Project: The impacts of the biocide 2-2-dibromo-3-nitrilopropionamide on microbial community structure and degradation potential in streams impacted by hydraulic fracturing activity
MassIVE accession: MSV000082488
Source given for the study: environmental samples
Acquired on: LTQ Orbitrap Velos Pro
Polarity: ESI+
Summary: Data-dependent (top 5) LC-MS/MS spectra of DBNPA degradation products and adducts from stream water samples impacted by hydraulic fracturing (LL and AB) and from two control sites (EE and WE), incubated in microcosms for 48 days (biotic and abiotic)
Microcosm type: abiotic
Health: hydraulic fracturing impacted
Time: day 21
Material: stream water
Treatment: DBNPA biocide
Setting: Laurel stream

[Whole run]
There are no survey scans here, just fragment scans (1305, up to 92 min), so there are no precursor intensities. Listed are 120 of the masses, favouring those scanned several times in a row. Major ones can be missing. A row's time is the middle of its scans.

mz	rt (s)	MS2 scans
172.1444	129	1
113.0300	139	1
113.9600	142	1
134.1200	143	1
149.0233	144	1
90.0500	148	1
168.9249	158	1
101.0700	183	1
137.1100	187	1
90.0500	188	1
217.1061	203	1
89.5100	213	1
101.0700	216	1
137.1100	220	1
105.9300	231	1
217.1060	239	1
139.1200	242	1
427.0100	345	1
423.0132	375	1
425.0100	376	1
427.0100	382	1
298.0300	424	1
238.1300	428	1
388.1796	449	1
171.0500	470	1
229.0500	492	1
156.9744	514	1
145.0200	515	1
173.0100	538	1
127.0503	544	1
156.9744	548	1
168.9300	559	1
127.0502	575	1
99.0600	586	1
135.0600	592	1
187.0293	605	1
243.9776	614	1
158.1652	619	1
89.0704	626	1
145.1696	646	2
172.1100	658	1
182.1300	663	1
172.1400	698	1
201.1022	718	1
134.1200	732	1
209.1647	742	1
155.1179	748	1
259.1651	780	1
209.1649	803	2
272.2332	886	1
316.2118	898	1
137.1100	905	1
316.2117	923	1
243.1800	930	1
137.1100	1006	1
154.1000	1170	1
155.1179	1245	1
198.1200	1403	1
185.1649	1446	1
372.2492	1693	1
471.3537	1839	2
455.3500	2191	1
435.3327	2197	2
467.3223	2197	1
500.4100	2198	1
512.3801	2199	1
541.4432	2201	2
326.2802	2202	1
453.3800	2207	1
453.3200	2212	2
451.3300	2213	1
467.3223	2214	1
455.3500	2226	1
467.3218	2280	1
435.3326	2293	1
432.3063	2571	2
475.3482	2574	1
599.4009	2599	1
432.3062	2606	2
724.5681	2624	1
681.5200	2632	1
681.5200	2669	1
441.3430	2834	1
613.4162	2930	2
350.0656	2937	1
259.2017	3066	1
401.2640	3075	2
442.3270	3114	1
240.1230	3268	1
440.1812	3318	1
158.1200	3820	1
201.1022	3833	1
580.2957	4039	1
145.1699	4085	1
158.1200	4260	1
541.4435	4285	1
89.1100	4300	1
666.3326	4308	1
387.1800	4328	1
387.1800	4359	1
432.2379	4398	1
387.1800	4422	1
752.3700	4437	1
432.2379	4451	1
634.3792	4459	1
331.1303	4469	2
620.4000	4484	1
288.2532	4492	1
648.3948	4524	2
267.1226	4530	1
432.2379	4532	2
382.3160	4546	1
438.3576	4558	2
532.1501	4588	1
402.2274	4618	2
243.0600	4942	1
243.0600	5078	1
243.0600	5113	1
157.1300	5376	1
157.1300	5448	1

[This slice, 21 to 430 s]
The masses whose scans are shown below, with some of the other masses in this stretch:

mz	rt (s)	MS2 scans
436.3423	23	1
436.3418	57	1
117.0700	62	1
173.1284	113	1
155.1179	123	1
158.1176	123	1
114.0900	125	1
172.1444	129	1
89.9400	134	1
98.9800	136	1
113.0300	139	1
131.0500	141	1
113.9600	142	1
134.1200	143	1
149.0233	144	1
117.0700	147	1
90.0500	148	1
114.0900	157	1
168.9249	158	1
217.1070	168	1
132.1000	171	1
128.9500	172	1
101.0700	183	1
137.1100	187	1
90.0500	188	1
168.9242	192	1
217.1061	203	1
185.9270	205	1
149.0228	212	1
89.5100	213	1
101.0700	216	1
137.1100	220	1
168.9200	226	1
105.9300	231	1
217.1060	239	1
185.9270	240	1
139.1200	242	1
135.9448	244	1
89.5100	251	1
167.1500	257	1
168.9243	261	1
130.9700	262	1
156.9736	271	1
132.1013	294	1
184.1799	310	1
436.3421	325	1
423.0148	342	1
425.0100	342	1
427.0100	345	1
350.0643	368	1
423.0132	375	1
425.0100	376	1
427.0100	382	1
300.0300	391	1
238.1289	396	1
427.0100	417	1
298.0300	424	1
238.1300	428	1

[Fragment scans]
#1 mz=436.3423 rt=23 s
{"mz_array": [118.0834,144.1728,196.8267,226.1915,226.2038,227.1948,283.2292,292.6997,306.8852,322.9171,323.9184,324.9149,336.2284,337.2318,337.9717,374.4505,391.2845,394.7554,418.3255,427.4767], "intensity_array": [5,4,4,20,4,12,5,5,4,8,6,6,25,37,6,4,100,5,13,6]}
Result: Tentative composition C26H46NO4+. This scan alone may not settle the call. (p = 0.68).
Ranked candidates for C26H42O4 [M+NH4]+: Maxacalcitol, C=C1C(=CC=C2CCCC3(C)C2CCC3C(C)OCCC(C)(C)O)CC(O)CC1O, p=0.28; not listed, p=0.72
Peak formulas, by exact mass: 336.2284: C20H32O4+•; 391.2845: C24H39O4+ (C2H7N lost)

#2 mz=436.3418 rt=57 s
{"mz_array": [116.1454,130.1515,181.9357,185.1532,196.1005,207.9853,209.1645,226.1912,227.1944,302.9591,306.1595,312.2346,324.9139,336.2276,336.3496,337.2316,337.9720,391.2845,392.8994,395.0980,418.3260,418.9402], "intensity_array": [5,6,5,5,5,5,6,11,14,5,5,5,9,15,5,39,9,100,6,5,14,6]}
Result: Tentative composition C26H46NO4+. This scan alone may not settle the call. (p = 0.68).
Ranked candidates for C26H42O4 [M+NH4]+: Maxacalcitol, C=C1C(=CC=C2CCCC3(C)C2CCC3C(C)OCCC(C)(C)O)CC(O)CC1O, p=0.28; not listed, p=0.72
Peak formulas, by exact mass: 185.1532: C11H21O2+; 336.2276: C20H32O4+•; 391.2845: C24H39O4+ (C2H7N lost)

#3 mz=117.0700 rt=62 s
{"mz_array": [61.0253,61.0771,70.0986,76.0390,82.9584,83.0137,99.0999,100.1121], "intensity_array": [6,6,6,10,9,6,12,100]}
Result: Not annotated.

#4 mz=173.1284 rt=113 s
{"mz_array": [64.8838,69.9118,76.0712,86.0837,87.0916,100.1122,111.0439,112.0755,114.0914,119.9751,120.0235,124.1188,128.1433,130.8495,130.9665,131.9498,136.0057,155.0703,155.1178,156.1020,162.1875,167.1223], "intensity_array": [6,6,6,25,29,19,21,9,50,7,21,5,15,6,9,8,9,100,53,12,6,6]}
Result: C8H17N2O2+; most likely C8H16N2O2 as [M+H]+. No structure assigned. (p = 0.82).
Peak formulas, by exact mass: 87.0916: C4H11N2+ (C4H6O2 lost); 100.1122: C6H14N+ (C2H3NO2 lost); 112.0755: C6H10NO+ (C2H7NO lost); 114.0914: C6H12NO+ (C2H5NO lost); 155.1178: C8H15N2O+ (H2O lost); 156.1020: C8H14NO2+ (NH3 lost)

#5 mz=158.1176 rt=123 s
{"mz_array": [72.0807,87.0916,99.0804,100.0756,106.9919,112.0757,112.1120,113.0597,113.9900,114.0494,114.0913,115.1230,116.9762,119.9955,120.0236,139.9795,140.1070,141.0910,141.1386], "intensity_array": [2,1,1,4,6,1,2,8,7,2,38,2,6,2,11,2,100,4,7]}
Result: C8H16NO2+; most likely C8H15NO2 as [M+H]+. No structure assigned. (p = 0.88).
Peak formulas, by exact mass: 113.0597: C6H9O2+ (C2H7N lost); 114.0913: C6H12NO+ (C2H4O lost); 140.1070: C8H14NO+ (H2O lost); 141.0910: C8H13O2+ (NH3 lost)

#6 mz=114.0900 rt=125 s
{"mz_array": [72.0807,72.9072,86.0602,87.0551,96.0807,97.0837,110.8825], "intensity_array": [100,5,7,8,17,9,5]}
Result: Mass differences fit H2O to 96.0807, C2H2O to 72.0807. Low-mass fragments fit 96.0807 C6H10N+, 86.0602 C4H8NO+, 72.0807 C4H10N+.

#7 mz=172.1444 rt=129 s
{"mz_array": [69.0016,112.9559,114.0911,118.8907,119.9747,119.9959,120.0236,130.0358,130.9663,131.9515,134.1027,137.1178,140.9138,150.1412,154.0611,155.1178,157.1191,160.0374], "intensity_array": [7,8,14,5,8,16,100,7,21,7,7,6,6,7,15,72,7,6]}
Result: Tentative composition C8H18N3O+. This spectrum alone may not be enough to confirm it. Much of the strong signal is not assigned to this ion.

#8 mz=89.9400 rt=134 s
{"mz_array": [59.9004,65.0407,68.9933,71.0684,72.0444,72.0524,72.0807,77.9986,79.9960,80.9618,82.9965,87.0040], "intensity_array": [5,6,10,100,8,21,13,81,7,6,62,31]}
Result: Unassigned.

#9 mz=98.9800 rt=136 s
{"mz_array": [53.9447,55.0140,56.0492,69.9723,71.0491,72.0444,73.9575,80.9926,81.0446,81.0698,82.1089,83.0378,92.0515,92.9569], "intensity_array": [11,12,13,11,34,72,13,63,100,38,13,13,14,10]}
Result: Unassigned.

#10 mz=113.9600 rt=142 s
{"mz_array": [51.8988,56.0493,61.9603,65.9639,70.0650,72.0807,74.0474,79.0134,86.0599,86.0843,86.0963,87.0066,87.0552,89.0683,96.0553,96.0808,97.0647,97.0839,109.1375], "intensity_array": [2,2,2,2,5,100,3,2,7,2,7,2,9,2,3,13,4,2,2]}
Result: Not annotated.

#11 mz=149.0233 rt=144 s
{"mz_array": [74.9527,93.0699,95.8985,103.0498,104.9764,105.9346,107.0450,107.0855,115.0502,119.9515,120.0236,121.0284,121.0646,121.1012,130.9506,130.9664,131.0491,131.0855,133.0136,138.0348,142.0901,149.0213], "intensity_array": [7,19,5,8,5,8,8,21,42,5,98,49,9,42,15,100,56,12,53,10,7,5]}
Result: Tentative composition C8H5O3+. This spectrum alone may not be enough to confirm it. Much of the strong signal is not assigned to this ion.

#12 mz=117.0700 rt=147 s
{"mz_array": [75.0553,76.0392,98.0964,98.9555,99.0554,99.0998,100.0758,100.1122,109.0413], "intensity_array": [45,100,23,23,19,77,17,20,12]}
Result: No annotation.

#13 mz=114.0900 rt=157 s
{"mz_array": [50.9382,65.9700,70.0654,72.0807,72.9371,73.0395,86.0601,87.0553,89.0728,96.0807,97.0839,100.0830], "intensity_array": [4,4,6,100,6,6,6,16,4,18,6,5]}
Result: Mass differences fit H2O to 96.0807, C2H2O to 72.0807. Low-mass fragments fit 96.0807 C6H10N+, 86.0601 C4H8NO+, 72.0807 C4H10N+, 70.0654 C4H8N+.

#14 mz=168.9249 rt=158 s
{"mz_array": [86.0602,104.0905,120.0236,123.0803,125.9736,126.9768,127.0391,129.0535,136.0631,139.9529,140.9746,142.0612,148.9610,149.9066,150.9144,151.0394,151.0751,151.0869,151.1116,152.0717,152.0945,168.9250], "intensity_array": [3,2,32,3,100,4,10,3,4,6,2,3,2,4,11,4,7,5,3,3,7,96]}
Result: Probably not a sample metabolite as such: iron adduct ion, FeCH5O4S+. This scan alone may not settle the call. (p = 0.63)

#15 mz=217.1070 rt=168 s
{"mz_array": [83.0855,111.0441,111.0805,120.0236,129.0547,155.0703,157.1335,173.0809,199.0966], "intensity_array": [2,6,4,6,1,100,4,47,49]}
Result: Tentative composition C10H17O5+. This spectrum alone may not be enough to confirm it. (p = 0.80).
Ranked candidates: bis(2-hydroxyethyl) hexanedioate, O=C(CCCCC(=O)OCCO)OCCO as [M+H-H2O]+, p=0.10; Lactone G (AA-DEG), O=C1CCCCC(=O)OCCOCCO1 as [M+H]+, p=0.10; 6-[2-(2-hydroxyethoxy)ethoxy]-6-oxohexanoic acid, O=C(O)CCCCC(=O)OCCOCCO as [M+H-H2O]+, p=0.07; not listed, p=0.73
Peak formulas, by exact mass: 111.0441: C6H7O2+; 111.0805: C7H11O+; 155.0703: C8H11O3+ (C2H6O2 lost); 173.0809: C8H13O4+ (C2H4O lost); 199.0966: C10H15O4+ (H2O lost)

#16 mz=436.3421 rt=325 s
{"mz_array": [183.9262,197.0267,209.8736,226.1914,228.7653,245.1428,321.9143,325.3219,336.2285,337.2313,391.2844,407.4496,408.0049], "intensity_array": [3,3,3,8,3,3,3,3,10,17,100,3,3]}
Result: Tentative composition C26H46NO4+. (p = 0.69).
Peak formulas, by exact mass: 336.2285: C20H32O4+•; 391.2844: C24H39O4+ (C2H7N lost)

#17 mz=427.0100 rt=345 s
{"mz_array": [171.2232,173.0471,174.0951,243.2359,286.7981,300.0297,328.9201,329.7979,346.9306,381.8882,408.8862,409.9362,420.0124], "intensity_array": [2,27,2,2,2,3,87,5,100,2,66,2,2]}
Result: Reads as inorganic or metal-containing ion. (p = 0.80)

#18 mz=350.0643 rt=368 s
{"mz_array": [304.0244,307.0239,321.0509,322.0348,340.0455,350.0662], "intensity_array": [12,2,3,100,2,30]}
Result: Candidate ion formulas, none certain: C11H16N3O8S+ 0.12. Mass differences fit C2H4 to 322.0348, C2H6O to 304.0244.

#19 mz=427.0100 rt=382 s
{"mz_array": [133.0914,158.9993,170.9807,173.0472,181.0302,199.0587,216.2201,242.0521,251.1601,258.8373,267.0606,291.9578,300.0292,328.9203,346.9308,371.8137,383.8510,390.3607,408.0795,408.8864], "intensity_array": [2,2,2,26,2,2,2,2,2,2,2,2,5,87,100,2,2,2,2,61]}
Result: Reads as inorganic or metal-containing ion. (p = 0.80)

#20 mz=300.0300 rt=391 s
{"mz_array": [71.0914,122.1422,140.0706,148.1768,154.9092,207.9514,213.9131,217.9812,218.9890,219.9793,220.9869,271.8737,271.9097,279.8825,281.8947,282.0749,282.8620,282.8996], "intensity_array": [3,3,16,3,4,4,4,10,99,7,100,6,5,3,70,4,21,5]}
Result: Reads as inorganic or metal-containing ion. (p = 0.80)

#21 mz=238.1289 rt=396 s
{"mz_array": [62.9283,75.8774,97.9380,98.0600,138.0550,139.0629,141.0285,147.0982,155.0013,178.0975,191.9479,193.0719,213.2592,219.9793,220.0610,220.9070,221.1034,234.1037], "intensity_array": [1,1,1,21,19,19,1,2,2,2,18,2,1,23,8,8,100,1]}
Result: Candidate ion formulas, none certain: C9H20NO6+ 0.38. Mass differences fit NH3 to 221.1034.

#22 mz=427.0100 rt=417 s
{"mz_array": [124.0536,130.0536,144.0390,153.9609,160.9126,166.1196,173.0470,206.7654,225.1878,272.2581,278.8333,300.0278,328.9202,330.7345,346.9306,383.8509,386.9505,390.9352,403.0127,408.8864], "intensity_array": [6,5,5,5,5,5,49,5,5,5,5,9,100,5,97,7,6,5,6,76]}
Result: Reads as inorganic or metal-containing ion. (p = 0.80)

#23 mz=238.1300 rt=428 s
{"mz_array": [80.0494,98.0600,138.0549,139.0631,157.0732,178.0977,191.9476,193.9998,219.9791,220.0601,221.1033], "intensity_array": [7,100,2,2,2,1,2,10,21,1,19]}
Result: Mass differences fit NH3 to 221.1033. Low-mass fragments fit 80.0494 C5H6N+.

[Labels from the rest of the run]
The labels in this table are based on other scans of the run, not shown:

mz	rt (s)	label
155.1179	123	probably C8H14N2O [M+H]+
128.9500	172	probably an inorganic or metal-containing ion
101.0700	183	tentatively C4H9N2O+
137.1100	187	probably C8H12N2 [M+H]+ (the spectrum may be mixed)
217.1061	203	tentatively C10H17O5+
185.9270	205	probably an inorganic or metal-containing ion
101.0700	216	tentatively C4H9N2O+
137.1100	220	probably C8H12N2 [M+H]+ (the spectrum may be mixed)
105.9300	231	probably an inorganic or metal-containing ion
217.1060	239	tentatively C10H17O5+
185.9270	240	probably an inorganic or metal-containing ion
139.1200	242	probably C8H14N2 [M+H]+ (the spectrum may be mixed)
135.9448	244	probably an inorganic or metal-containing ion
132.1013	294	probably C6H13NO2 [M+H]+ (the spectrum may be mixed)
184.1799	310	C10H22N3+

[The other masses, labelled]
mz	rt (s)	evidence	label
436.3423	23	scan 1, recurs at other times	tentatively C26H46NO4+ (perhaps background, or a peak's tail)
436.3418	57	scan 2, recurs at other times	tentatively C26H46NO4+ (perhaps background, or a peak's tail)
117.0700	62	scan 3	unassigned
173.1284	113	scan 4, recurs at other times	probably C8H16N2O2 [M+H]+ (perhaps background, or a peak's tail)
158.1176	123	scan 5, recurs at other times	probably C8H15NO2 [M+H]+ (perhaps background, or a peak's tail)
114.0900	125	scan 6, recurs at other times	unassigned (perhaps background, or a peak's tail)
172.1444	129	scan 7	tentatively C8H18N3O+ (the spectrum may be mixed)
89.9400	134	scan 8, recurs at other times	unassigned (perhaps background, or a peak's tail)
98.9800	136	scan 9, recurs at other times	unassigned (perhaps background, or a peak's tail)
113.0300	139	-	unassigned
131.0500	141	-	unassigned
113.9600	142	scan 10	unassigned
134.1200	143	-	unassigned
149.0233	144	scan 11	tentatively C8H5O3+ (the spectrum may be mixed)
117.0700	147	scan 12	unassigned
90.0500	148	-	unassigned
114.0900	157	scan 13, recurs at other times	unassigned (perhaps background, or a peak's tail)
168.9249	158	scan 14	probably an iron adduct ion
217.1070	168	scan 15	tentatively C10H17O5+
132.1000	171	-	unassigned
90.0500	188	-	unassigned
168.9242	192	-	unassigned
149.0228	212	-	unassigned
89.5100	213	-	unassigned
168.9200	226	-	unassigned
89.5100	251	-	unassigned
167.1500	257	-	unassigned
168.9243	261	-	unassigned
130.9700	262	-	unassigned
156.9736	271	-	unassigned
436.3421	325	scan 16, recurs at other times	tentatively C26H46NO4+ (perhaps background, or a peak's tail)
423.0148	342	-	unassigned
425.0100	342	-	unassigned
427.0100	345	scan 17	probably an inorganic or metal-containing ion
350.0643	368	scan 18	unassigned
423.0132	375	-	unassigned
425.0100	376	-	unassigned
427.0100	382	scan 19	probably an inorganic or metal-containing ion
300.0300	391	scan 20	probably an inorganic or metal-containing ion
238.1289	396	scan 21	unassigned
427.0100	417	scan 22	probably an inorganic or metal-containing ion
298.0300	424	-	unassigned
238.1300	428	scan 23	unassigned